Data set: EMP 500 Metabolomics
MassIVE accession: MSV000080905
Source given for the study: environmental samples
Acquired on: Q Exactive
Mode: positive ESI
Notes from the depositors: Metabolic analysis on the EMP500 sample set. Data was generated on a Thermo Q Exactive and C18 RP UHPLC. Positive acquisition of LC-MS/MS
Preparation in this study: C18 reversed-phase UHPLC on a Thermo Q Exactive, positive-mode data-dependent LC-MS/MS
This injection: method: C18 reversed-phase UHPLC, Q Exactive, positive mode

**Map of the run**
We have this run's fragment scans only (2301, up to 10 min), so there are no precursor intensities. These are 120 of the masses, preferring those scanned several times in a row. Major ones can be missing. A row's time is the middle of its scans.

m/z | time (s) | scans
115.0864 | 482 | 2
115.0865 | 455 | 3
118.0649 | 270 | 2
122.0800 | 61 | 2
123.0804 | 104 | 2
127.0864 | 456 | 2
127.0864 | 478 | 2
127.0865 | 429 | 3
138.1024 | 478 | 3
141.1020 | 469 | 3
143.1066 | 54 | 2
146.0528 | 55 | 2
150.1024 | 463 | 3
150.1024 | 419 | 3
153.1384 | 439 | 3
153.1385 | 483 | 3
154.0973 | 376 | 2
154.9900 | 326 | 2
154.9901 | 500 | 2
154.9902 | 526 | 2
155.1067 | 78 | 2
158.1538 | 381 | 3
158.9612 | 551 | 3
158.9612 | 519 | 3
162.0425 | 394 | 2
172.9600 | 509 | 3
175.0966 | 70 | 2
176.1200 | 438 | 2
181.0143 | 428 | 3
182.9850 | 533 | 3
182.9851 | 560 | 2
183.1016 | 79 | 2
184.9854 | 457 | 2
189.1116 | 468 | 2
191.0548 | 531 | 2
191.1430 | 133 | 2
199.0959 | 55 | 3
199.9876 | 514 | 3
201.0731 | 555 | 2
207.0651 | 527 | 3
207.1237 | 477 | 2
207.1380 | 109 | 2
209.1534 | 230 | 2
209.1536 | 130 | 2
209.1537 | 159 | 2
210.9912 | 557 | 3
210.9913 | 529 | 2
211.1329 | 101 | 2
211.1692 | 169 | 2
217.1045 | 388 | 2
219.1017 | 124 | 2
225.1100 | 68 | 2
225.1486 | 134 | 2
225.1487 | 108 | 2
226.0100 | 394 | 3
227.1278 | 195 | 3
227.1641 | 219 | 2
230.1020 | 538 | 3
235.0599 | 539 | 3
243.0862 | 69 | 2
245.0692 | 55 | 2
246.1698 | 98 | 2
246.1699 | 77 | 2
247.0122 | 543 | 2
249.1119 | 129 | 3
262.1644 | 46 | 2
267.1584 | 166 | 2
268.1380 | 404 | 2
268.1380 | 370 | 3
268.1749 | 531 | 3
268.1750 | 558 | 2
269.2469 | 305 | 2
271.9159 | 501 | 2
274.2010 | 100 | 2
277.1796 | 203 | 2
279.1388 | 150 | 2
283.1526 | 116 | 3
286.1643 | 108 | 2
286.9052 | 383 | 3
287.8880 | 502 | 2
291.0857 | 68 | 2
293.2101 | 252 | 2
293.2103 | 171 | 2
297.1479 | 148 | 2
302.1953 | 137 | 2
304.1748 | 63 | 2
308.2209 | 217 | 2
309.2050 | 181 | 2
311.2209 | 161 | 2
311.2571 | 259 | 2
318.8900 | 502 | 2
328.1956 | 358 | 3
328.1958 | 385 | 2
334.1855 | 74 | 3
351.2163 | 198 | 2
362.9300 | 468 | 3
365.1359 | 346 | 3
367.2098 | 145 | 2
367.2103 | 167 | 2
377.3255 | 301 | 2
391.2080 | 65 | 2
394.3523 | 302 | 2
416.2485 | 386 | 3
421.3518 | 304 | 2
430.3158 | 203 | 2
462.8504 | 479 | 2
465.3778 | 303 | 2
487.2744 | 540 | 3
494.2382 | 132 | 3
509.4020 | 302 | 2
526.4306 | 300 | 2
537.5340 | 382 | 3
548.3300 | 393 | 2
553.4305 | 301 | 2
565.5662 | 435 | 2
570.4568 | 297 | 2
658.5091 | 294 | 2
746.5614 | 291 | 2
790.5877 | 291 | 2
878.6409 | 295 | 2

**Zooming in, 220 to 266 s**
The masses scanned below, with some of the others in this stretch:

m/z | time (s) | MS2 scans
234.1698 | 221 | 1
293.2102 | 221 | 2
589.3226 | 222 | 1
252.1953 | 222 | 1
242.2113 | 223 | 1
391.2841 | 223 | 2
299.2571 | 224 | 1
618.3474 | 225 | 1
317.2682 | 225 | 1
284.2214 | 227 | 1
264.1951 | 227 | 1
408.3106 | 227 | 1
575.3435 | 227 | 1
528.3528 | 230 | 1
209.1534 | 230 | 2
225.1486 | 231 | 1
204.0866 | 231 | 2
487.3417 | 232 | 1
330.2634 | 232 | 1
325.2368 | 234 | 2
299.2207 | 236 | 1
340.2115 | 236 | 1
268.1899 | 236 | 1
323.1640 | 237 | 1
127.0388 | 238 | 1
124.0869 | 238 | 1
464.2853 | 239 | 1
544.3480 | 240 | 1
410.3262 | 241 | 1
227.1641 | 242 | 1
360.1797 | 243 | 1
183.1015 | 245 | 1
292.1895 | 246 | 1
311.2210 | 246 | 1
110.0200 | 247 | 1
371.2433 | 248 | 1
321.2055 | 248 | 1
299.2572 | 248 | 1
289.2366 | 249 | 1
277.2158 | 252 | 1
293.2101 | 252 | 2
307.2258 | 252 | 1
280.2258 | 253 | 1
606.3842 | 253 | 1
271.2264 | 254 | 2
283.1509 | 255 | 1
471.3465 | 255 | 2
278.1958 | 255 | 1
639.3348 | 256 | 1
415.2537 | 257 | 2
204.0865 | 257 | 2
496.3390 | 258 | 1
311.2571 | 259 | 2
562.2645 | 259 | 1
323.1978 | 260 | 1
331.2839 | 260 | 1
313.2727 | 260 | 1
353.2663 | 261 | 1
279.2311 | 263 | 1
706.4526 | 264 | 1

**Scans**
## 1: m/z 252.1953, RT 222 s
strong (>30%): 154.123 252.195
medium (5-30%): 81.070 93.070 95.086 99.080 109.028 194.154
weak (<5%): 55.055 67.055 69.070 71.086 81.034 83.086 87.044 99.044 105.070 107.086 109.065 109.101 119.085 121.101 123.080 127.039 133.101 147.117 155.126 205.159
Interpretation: The ion is C15H26NO2+. Estimated probability 1.00.
Peaks: 69.070 = C5H9+; 71.086 = C5H11+; 81.070 = C6H9+; 93.070 = C7H9+; 95.086 = C7H11+; 99.080 = C6H11O+; 107.086 = C8H11+; 109.028 = C6H5O2+; 109.065 = C7H9O+; 109.101 = C8H13+; 133.101 = C10H13+; 154.123 = C9H16NO+ (loss of C6H10O); 194.154 = C12H20NO+ (loss of C3H6O); 252.195 = precursor

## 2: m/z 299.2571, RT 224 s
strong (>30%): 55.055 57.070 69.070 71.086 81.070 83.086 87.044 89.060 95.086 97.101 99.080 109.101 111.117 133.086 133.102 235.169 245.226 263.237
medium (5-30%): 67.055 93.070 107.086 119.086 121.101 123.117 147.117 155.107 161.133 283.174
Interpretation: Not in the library, but it fragments like FA 18:2 offset by +18.0106 = +H2O. That gives C18H35O3+. Reads as water added: a hydrated form, or a less dehydrated ion of the same compound. The scaffold is a hypothesis.
Peaks: 57.070 = C4H9+; 67.055 = C5H7+; 69.070 = C5H9+; 71.086 = C5H11+; 81.070 = C6H9+; 83.086 = C6H11+; 93.070 = C7H9+; 95.086 = C7H11+; 97.101 = C7H13+; 99.080 = C6H11O+; 107.086 = C8H11+; 109.101 = C8H13+; 111.117 = C8H15+; 119.086 = C9H11+; 121.101 = C9H13+; 123.117 = C9H15+; 133.102 = C10H13+; 147.117 = C11H15+; 155.107 = C9H15O2+; 161.133 = C12H17+; 245.226 = C18H29+ (loss of 3 H2O); 263.237 = C18H31O+ (loss of 2 H2O)

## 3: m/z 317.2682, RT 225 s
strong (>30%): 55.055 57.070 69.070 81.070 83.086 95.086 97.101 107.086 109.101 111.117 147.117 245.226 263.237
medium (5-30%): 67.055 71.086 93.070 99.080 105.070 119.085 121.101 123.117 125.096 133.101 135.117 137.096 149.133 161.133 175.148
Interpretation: [M+H]+ of C18H36O4; probably 9,10-Dihydroxystearic acid, CCCCCCCCC(O)C(O)CCCCCCCC(=O)O or a near isomer. Estimated probability 0.84.
Peaks: 55.055 = C4H7+; 57.070 = C4H9+; 67.055 = C5H7+; 69.070 = C5H9+; 71.086 = C5H11+; 81.070 = C6H9+; 83.086 = C6H11+; 93.070 = C7H9+; 95.086 = C7H11+; 97.101 = C7H13+; 99.080 = C6H11O+; 105.070 = C8H9+; 107.086 = C8H11+; 109.101 = C8H13+; 111.117 = C8H15+; 119.085 = C9H11+; 121.101 = C9H13+; 123.117 = C9H15+; 125.096 = C8H13O+; 133.101 = C10H13+; 135.117 = C10H15+; 137.096 = C9H13O+; 147.117 = C11H15+; 149.133 = C11H17+; 161.133 = C12H17+; 245.226 = C18H29+; 263.237 = C18H31O+ (loss of 3 H2O)

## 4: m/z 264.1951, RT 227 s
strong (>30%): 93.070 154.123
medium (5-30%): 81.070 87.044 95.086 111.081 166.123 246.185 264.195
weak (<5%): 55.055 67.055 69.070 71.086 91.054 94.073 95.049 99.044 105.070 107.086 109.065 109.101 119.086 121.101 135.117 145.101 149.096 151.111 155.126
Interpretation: The ion is C16H26NO2+. Estimated probability 0.99.
Peaks: 81.070 = C6H9+; 87.044 = C4H7O2+; 91.054 = C7H7+; 93.070 = C7H9+; 95.049 = C6H7O+; 95.086 = C7H11+; 109.101 = C8H13+; 111.081 = C7H11O+; 154.123 = C9H16NO+; 166.123 = C10H16NO+ (loss of C6H10O); 246.185 = C16H24NO+ (loss of H2O); 264.195 = precursor

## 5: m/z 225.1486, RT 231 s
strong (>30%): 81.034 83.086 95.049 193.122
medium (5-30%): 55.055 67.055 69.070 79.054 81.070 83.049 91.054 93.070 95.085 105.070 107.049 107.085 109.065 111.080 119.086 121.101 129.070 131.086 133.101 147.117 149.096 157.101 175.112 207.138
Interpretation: The ion is C13H21O3+. Estimated probability 1.00.
Peaks: 55.055 = C4H7+; 67.055 = C5H7+; 69.070 = C5H9+; 79.054 = C6H7+; 81.034 = C5H5O+; 81.070 = C6H9+; 83.049 = C5H7O+; 83.086 = C6H11+; 91.054 = C7H7+; 93.070 = C7H9+; 95.049 = C6H7O+; 95.085 = C7H11+; 105.070 = C8H9+; 107.049 = C7H7O+; 107.085 = C8H11+; 109.065 = C7H9O+; 111.080 = C7H11O+; 119.086 = C9H11+; 121.101 = C9H13+; 129.070 = C10H9+; 131.086 = C10H11+; 133.101 = C10H13+ (loss of C3H8O3); 147.117 = C11H15+ (loss of C2H6O3); 149.096 = C10H13O+ (loss of C3H8O2); 157.101 = C12H13+; 175.112 = C12H15O+; 193.122 = C12H17O2+ (loss of CH4O); 207.138 = C13H19O2+ (loss of H2O)

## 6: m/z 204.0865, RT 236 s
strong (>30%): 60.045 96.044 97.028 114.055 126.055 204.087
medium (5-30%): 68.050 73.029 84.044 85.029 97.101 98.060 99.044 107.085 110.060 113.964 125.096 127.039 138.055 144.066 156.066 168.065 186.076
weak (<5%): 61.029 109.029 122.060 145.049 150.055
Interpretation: The ion is C8H14NO5+. Estimated probability 1.00.
Peaks: 60.045 = C2H6NO+; 61.029 = C2H5O2+; 68.050 = C4H6N+; 73.029 = C3H5O2+; 84.044 = C4H6NO+; 85.029 = C4H5O2+; 96.044 = C5H6NO+; 97.028 = C5H5O2+; 97.101 = C7H13+; 98.060 = C5H8NO+; 99.044 = C5H7O2+; 109.029 = C6H5O2+; 110.060 = C6H8NO+ (loss of C2H6O4); 114.055 = C5H8NO2+ (loss of C3H6O3); 126.055 = C6H8NO2+ (loss of C2H6O3); 127.039 = C6H7O3+ (loss of C2H7NO2); 138.055 = C7H8NO2+; 144.066 = C6H10NO3+ (loss of C2H4O2); 145.049 = C6H9O4+ (loss of C2H5NO); 150.055 = C8H8NO2+ (loss of 3 H2O); 156.066 = C7H10NO3+ (loss of CH4O2); 168.065 = C8H10NO3+ (loss of 2 H2O); 186.076 = C8H12NO4+ (loss of H2O); 204.087 = precursor

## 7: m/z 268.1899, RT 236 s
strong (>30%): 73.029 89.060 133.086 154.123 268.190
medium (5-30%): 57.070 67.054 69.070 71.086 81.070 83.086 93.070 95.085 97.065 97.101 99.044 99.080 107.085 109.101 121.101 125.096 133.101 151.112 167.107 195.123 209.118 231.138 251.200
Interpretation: The ion is C15H26NO3+. Estimated probability 0.92.
Peaks: 57.070 = C4H9+; 67.054 = C5H7+; 69.070 = C5H9+; 71.086 = C5H11+; 73.029 = C3H5O2+; 81.070 = C6H9+; 83.086 = C6H11+; 93.070 = C7H9+; 95.085 = C7H11+; 97.065 = C6H9O+; 97.101 = C7H13+; 99.044 = C5H7O2+; 99.080 = C6H11O+; 107.085 = C8H11+; 109.101 = C8H13+; 121.101 = C9H13+; 125.096 = C8H13O+; 133.101 = C10H13+; 151.112 = C10H15O+; 154.123 = C9H16NO+; 167.107 = C10H15O2+; 209.118 = C12H17O3+ (loss of C3H9N); 268.190 = precursor

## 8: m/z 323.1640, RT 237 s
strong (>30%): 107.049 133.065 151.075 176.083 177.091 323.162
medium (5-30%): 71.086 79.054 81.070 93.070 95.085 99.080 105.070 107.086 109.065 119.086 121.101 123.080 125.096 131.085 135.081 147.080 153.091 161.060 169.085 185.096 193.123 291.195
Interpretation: Precursor ion composition C21H23O3+; no structure assigned.
Peaks: 71.086 = C5H11+; 79.054 = C6H7+; 81.070 = C6H9+; 93.070 = C7H9+; 95.085 = C7H11+; 99.080 = C6H11O+; 105.070 = C8H9+; 107.049 = C7H7O+; 107.086 = C8H11+; 109.065 = C7H9O+; 119.086 = C9H11+; 121.101 = C9H13+; 123.080 = C8H11O+; 125.096 = C8H13O+; 131.085 = C10H11+; 133.065 = C9H9O+; 135.081 = C9H11O+; 147.080 = C10H11O+; 151.075 = C9H11O2+; 153.091 = C9H13O2+; 161.060 = C10H9O2+; 169.085 = C9H13O3+; 176.083 = C11H12O2+•; 177.091 = C11H13O2+; 185.096 = C13H13O+; 193.123 = C12H17O2+; 323.162 = precursor

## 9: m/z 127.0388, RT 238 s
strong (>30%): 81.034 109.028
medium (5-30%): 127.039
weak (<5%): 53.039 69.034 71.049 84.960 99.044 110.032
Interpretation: The ion is C6H7O3+. Estimated probability 1.00.
Peaks: 81.034 = C5H5O+ (loss of CH2O2); 109.028 = C6H5O2+ (loss of H2O); 127.039 = precursor

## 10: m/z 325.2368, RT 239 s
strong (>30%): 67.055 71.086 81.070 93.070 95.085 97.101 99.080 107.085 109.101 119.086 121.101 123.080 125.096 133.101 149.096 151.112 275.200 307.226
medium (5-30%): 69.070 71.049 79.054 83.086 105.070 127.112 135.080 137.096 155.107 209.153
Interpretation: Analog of FA 18:3;O; mass difference +30.0106, +CH2O. That gives C19H32O4 ([M+H]+). The link is tentative.
Peaks: 67.055 = C5H7+; 69.070 = C5H9+; 71.049 = C4H7O+; 71.086 = C5H11+; 79.054 = C6H7+; 81.070 = C6H9+; 83.086 = C6H11+; 93.070 = C7H9+; 95.085 = C7H11+; 97.101 = C7H13+; 99.080 = C6H11O+; 105.070 = C8H9+; 107.085 = C8H11+; 109.101 = C8H13+; 119.086 = C9H11+; 121.101 = C9H13+; 123.080 = C8H11O+; 125.096 = C8H13O+; 127.112 = C8H15O+; 133.101 = C10H13+; 135.080 = C9H11O+; 137.096 = C9H13O+; 149.096 = C10H13O+; 151.112 = C10H15O+; 155.107 = C9H15O2+; 209.153 = C13H21O2+; 307.226 = C19H31O3+ (loss of H2O)

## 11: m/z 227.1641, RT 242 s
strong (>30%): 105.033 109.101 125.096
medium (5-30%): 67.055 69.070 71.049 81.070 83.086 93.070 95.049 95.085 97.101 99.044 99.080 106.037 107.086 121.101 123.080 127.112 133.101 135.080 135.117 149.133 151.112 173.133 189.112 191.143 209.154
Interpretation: C13H23O3+; most likely C13H22O3 as [M+H]+. No structure assigned. Estimated probability 0.83.
Peaks: 67.055 = C5H7+; 69.070 = C5H9+; 71.049 = C4H7O+; 81.070 = C6H9+; 83.086 = C6H11+; 93.070 = C7H9+; 95.049 = C6H7O+; 95.085 = C7H11+; 97.101 = C7H13+; 99.044 = C5H7O2+; 99.080 = C6H11O+; 105.033 = C7H5O+; 107.086 = C8H11+; 109.101 = C8H13+; 121.101 = C9H13+; 123.080 = C8H11O+; 125.096 = C8H13O+; 127.112 = C8H15O+; 133.101 = C10H13+; 135.117 = C10H15+ (loss of C3H8O3); 149.133 = C11H17+ (loss of C2H6O3); 151.112 = C10H15O+ (loss of C3H8O2); 173.133 = C13H17+ (loss of 3 H2O); 191.143 = C13H19O+ (loss of 2 H2O); 209.154 = C13H21O2+ (loss of H2O)

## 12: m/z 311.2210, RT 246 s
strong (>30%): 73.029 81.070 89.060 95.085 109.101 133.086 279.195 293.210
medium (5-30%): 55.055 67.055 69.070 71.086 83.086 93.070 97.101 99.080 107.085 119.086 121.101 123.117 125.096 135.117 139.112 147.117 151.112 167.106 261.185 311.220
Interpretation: The ion is C18H31O4+. Estimated probability 0.99.
Peaks: 55.055 = C4H7+; 67.055 = C5H7+; 69.070 = C5H9+; 71.086 = C5H11+; 73.029 = C3H5O2+; 81.070 = C6H9+; 83.086 = C6H11+; 93.070 = C7H9+; 95.085 = C7H11+; 97.101 = C7H13+; 99.080 = C6H11O+; 107.085 = C8H11+; 109.101 = C8H13+; 119.086 = C9H11+; 121.101 = C9H13+; 123.117 = C9H15+; 125.096 = C8H13O+; 135.117 = C10H15+; 139.112 = C9H15O+; 147.117 = C11H15+; 151.112 = C10H15O+; 167.106 = C10H15O2+; 261.185 = C17H25O2+; 279.195 = C17H27O3+ (loss of CH4O); 293.210 = C18H29O3+ (loss of H2O); 311.220 = precursor

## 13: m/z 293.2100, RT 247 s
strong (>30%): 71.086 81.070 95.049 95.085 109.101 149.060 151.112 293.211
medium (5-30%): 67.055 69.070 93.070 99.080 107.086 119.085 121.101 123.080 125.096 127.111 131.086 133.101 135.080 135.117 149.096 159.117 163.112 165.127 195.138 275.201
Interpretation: The ion is C16H30NaO3+. Another ion of the same compound would help confirm this. Estimated probability 0.90.
Peaks: 67.055 = C5H7+; 69.070 = C5H9+; 71.086 = C5H11+; 81.070 = C6H9+; 93.070 = C7H9+; 95.049 = C6H7O+; 95.085 = C7H11+; 99.080 = C6H11O+; 107.086 = C8H11+; 109.101 = C8H13+; 119.085 = C9H11+; 121.101 = C9H13+; 123.080 = C8H11O+; 125.096 = C8H13O+; 127.111 = C8H15O+; 131.086 = C10H11+; 133.101 = C10H13+; 135.080 = C9H11O+; 135.117 = C10H15+; 149.096 = C10H13O+; 151.112 = C10H15O+; 159.117 = C12H15+; 165.127 = C11H17O+; 195.138 = C12H19O2+; 293.211 = precursor

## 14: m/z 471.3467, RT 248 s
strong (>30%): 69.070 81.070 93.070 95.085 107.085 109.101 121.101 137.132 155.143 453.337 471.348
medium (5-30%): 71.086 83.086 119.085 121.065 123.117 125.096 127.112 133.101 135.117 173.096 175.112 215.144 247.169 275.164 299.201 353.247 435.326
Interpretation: The ion is C30H47O4+. Estimated probability 1.00.
Peaks: 69.070 = C5H9+; 71.086 = C5H11+; 81.070 = C6H9+; 83.086 = C6H11+; 93.070 = C7H9+; 95.085 = C7H11+; 107.085 = C8H11+; 109.101 = C8H13+; 119.085 = C9H11+; 121.065 = C8H9O+; 121.101 = C9H13+; 123.117 = C9H15+; 125.096 = C8H13O+; 127.112 = C8H15O+; 133.101 = C10H13+; 135.117 = C10H15+; 137.132 = C10H17+; 155.143 = C10H19O+; 173.096 = C12H13O+; 175.112 = C12H15O+; 215.144 = C15H19O+; 247.169 = C16H23O2+; 275.164 = C17H23O3+; 299.201 = C20H27O2+; 353.247 = C24H33O2+; 435.326 = C30H43O2+ (loss of 2 H2O); 453.337 = C30H45O3+ (loss of H2O); 471.348 = precursor

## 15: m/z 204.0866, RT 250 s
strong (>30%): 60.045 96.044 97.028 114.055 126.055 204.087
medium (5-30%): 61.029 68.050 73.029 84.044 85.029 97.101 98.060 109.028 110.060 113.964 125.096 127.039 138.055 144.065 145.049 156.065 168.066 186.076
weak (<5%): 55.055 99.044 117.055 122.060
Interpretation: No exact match. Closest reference: Glucosamine, NC1C(O)OC(CO)C(O)C1O ([M+H-H2O]+ 162.0761), shifted by +42.0106 (+C2H2O). That gives C8H14NO5+. The scaffold is a hypothesis.
Peaks: 60.045 = C2H6NO+; 61.029 = C2H5O2+; 68.050 = C4H6N+; 73.029 = C3H5O2+; 84.044 = C4H6NO+; 85.029 = C4H5O2+; 96.044 = C5H6NO+; 97.028 = C5H5O2+; 98.060 = C5H8NO+; 99.044 = C5H7O2+; 109.028 = C6H5O2+; 110.060 = C6H8NO+ (loss of C2H6O4); 114.055 = C5H8NO2+ (loss of C3H6O3); 122.060 = C7H8NO+; 126.055 = C6H8NO2+ (loss of C2H6O3); 127.039 = C6H7O3+ (loss of C2H7NO2); 138.055 = C7H8NO2+; 144.065 = C6H10NO3+ (loss of C2H4O2); 145.049 = C6H9O4+ (loss of C2H5NO); 156.065 = C7H10NO3+ (loss of CH4O2); 168.066 = C8H10NO3+ (loss of 2 H2O); 186.076 = C8H12NO4+ (loss of H2O); 204.087 = precursor

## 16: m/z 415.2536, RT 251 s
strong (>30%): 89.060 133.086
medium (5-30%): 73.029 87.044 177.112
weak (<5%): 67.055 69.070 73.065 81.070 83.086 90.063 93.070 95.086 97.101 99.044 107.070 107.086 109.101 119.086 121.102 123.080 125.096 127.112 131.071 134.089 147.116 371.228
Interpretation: Level 3: C18H38O10 | [M+H]+ | Nonaethylene glycol or isomer | OCCOCCOCCOCCOCCOCCOCCOCCOCCO. Belongs to Organic oxygen compounds / Organooxygen compounds.
Peaks: 87.044 = C4H7O2+; 89.060 = C4H9O2+; 107.070 = C4H11O3+; 131.071 = C6H11O3+; 133.086 = C6H13O3+; 177.112 = C8H17O4+; 371.228 = C16H35O9+ (loss of C2H4O)

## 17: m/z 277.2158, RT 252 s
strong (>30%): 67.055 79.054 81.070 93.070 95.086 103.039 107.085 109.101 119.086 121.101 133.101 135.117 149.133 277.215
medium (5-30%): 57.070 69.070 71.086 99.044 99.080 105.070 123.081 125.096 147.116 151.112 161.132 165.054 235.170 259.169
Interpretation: The ion is C18H29O2+. Estimated probability 1.00.
Peaks: 57.070 = C4H9+; 67.055 = C5H7+; 69.070 = C5H9+; 71.086 = C5H11+; 79.054 = C6H7+; 81.070 = C6H9+; 93.070 = C7H9+; 95.086 = C7H11+; 99.044 = C5H7O2+; 99.080 = C6H11O+; 105.070 = C8H9+; 107.085 = C8H11+; 109.101 = C8H13+; 119.086 = C9H11+; 121.101 = C9H13+; 123.081 = C8H11O+; 125.096 = C8H13O+; 133.101 = C10H13+; 135.117 = C10H15+; 147.116 = C11H15+; 149.133 = C11H17+; 151.112 = C10H15O+; 161.132 = C12H17+; 235.170 = C15H23O2+ (loss of C3H6); 277.215 = precursor

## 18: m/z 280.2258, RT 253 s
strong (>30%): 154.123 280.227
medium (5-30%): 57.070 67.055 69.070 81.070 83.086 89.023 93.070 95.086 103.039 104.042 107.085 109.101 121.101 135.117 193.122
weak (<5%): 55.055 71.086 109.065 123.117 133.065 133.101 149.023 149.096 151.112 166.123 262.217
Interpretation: Tentative composition C17H30NO2+. Estimated probability 0.57.
Peaks: 55.055 = C4H7+; 57.070 = C4H9+; 67.055 = C5H7+; 69.070 = C5H9+; 71.086 = C5H11+; 81.070 = C6H9+; 83.086 = C6H11+; 93.070 = C7H9+; 95.086 = C7H11+; 107.085 = C8H11+; 109.065 = C7H9O+; 109.101 = C8H13+; 121.101 = C9H13+; 123.117 = C9H15+; 133.065 = C9H9O+; 133.101 = C10H13+; 135.117 = C10H15+; 149.096 = C10H13O+; 151.112 = C10H15O+; 154.123 = C9H16NO+; 166.123 = C10H16NO+; 193.122 = C12H17O2+ (loss of C5H13N); 262.217 = C17H28NO+ (loss of H2O); 280.227 = precursor

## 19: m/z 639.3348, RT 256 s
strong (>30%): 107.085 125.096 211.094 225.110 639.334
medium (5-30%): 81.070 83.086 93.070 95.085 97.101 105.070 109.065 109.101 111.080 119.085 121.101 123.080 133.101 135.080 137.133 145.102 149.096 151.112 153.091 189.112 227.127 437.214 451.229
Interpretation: C31H52NaO12+; most likely C31H52O12 as [M+Na]+. No structure assigned. Another ion of the same compound would help confirm this. Estimated probability 0.92.
Peaks: 81.070 = C6H9+; 83.086 = C6H11+; 93.070 = C7H9+; 95.085 = C7H11+; 97.101 = C7H13+; 105.070 = C8H9+; 107.085 = C8H11+; 109.065 = C7H9O+; 109.101 = C8H13+; 111.080 = C7H11O+; 119.085 = C9H11+; 121.101 = C9H13+; 123.080 = C8H11O+; 125.096 = C8H13O+; 133.101 = C10H13+; 135.080 = C9H11O+; 137.133 = C10H17+; 145.102 = C11H13+; 149.096 = C10H13O+; 151.112 = C10H15O+; 153.091 = C9H13O2+; 189.112 = C9H17O4+; 211.094 = C9H16NaO4+; 225.110 = C10H18NaO4+; 227.127 = C12H19O4+; 437.214 = C21H34NaO8+; 451.229 = C22H36NaO8+; 639.334 = precursor

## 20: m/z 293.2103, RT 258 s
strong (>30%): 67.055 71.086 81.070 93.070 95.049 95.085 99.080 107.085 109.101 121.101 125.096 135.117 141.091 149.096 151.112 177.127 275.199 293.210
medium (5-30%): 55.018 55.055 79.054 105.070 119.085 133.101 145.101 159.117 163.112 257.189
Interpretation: The ion is C18H29O3+. Estimated probability 1.00.
Peaks: 55.018 = C3H3O+; 55.055 = C4H7+; 67.055 = C5H7+; 71.086 = C5H11+; 79.054 = C6H7+; 81.070 = C6H9+; 93.070 = C7H9+; 95.049 = C6H7O+; 95.085 = C7H11+; 99.080 = C6H11O+; 105.070 = C8H9+; 107.085 = C8H11+; 109.101 = C8H13+; 119.085 = C9H11+; 121.101 = C9H13+; 125.096 = C8H13O+; 133.101 = C10H13+; 135.117 = C10H15+; 141.091 = C8H13O2+; 145.101 = C11H13+; 149.096 = C10H13O+; 151.112 = C10H15O+; 159.117 = C12H15+; 163.112 = C11H15O+; 177.127 = C12H17O+; 257.189 = C18H25O+ (loss of 2 H2O); 275.199 = C18H27O2+ (loss of H2O); 293.210 = precursor

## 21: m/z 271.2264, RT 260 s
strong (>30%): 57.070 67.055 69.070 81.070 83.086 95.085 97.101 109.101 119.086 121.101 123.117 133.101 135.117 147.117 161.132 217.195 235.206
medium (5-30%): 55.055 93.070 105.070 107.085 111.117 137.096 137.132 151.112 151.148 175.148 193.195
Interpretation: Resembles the [M+H]+ spectrum of Nephrosteranic acid (CCCCCCCCCCCC1OC(=O)C(C)C1C(=O)O, m/z 299.2217); the precursor differs by -CO. Ion C16H31O3+, neutral C16H30O3. Treat the relationship as a lead only.
Peaks: 55.055 = C4H7+; 57.070 = C4H9+; 67.055 = C5H7+; 69.070 = C5H9+; 81.070 = C6H9+; 83.086 = C6H11+; 93.070 = C7H9+; 95.085 = C7H11+; 97.101 = C7H13+; 105.070 = C8H9+; 107.085 = C8H11+; 109.101 = C8H13+; 119.086 = C9H11+; 121.101 = C9H13+; 123.117 = C9H15+; 133.101 = C10H13+; 135.117 = C10H15+; 137.096 = C9H13O+; 137.132 = C10H17+; 147.117 = C11H15+; 175.148 = C13H19+; 217.195 = C16H25+ (loss of 3 H2O); 235.206 = C16H27O+ (loss of 2 H2O)

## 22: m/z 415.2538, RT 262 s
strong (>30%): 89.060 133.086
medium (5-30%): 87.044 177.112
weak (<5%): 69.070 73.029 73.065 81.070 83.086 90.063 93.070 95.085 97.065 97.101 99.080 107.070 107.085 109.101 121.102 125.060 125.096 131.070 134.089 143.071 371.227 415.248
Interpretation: Level 3: C18H38O10 | [M+H]+ | Nonaethylene glycol or isomer | OCCOCCOCCOCCOCCOCCOCCOCCOCCO. Belongs to Organic oxygen compounds > Organooxygen compounds.
Peaks: 87.044 = C4H7O2+; 89.060 = C4H9O2+; 107.070 = C4H11O3+; 131.070 = C6H11O3+; 133.086 = C6H13O3+; 177.112 = C8H17O4+; 371.227 = C16H35O9+ (loss of C2H4O)

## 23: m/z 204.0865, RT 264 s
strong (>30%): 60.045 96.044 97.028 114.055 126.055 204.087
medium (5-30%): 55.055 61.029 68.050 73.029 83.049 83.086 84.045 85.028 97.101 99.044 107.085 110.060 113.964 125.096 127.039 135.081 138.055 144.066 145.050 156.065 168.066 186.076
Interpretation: The ion is C8H14NO5+. Estimated probability 1.00. Class: Organooxygen compounds.
Peaks: 55.055 = C4H7+; 60.045 = C2H6NO+; 61.029 = C2H5O2+; 68.050 = C4H6N+; 73.029 = C3H5O2+; 83.049 = C5H7O+; 83.086 = C6H11+; 84.045 = C4H6NO+; 85.028 = C4H5O2+; 96.044 = C5H6NO+; 97.028 = C5H5O2+; 97.101 = C7H13+; 99.044 = C5H7O2+; 110.060 = C6H8NO+ (loss of C2H6O4); 114.055 = C5H8NO2+ (loss of C3H6O3); 126.055 = C6H8NO2+ (loss of C2H6O3); 127.039 = C6H7O3+ (loss of C2H7NO2); 138.055 = C7H8NO2+; 144.066 = C6H10NO3+ (loss of C2H4O2); 145.050 = C6H9O4+ (loss of C2H5NO); 156.065 = C7H10NO3+ (loss of CH4O2); 168.066 = C8H10NO3+ (loss of 2 H2O); 186.076 = C8H12NO4+ (loss of H2O); 204.087 = precursor

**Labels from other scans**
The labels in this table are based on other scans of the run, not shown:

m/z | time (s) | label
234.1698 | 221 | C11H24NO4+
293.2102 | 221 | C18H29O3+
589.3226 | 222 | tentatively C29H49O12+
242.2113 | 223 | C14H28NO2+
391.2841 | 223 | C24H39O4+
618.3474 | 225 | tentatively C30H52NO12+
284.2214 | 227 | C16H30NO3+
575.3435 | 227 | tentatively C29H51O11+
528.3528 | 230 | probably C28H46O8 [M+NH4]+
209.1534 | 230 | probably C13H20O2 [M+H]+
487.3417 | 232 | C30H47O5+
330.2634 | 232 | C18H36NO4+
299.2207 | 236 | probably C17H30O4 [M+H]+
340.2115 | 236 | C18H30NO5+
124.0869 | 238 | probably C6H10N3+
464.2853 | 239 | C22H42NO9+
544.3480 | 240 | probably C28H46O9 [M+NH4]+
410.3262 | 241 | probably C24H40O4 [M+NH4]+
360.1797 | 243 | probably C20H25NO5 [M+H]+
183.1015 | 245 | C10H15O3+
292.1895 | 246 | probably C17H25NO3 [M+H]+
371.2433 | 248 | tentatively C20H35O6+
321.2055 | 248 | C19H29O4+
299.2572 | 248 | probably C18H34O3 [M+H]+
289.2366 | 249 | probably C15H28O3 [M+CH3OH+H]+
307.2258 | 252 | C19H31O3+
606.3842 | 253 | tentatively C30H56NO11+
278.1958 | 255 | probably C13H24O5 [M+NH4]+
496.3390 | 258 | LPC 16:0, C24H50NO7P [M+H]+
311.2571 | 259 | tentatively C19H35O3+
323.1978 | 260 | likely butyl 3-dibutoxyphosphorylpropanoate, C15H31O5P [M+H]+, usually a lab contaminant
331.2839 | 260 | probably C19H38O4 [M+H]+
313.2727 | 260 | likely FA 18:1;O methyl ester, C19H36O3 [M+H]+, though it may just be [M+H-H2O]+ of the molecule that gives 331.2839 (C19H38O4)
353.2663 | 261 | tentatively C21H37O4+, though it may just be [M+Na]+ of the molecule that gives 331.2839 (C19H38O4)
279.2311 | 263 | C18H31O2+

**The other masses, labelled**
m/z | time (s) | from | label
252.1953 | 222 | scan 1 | C15H26NO2+
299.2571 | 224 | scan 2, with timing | probably [M+H-H2O]+ of the molecule that gives 317.2682 (likely 9,10-Dihydroxystearic acid or an isomer)
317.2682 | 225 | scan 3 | likely 9,10-Dihydroxystearic acid or an isomer, C18H36O4 [M+H]+
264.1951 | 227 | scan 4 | C16H26NO2+
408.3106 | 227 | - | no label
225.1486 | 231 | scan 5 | C13H21O3+
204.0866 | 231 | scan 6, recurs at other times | C8H14NO5+ (perhaps background, or a peak's tail)
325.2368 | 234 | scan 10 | probably C19H32O4 [M+H]+
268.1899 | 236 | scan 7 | C15H26NO3+
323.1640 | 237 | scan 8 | C21H23O3+
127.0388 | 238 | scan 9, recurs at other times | C6H7O3+ (perhaps background, or a peak's tail)
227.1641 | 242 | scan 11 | probably C13H22O3 [M+H]+
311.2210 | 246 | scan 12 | C18H31O4+
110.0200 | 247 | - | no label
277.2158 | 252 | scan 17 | C18H29O2+
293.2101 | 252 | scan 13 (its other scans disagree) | probably C16H30NaO3+
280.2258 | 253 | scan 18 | tentatively C17H30NO2+
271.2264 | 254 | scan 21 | probably C16H30O3 [M+H]+
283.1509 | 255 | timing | probably [M+Na]+ of the molecule that gives 278.1958 (C13H24O5)
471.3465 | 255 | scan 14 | C30H47O4+
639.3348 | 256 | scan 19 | probably C31H52O12 [M+Na]+
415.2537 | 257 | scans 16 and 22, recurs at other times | tentatively Nonaethylene glycol or an isomer, C18H38O10 [M+H]+, usually a lab contaminant (perhaps background, or a peak's tail)
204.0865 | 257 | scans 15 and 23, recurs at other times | C8H14NO5+ (perhaps background, or a peak's tail)
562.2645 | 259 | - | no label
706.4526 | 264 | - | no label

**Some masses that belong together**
- At 225 s, 2 masses probably come from one molecule, likely 9,10-Dihydroxystearic acid or an isomer (C18H36O4): 317.2682 [M+H]+ and 299.2571 [M+H-H2O]+.
- At 255 s, 2 masses probably come from one molecule, C13H24O5: 278.1958 [M+NH4]+ and 283.1509 [M+Na]+.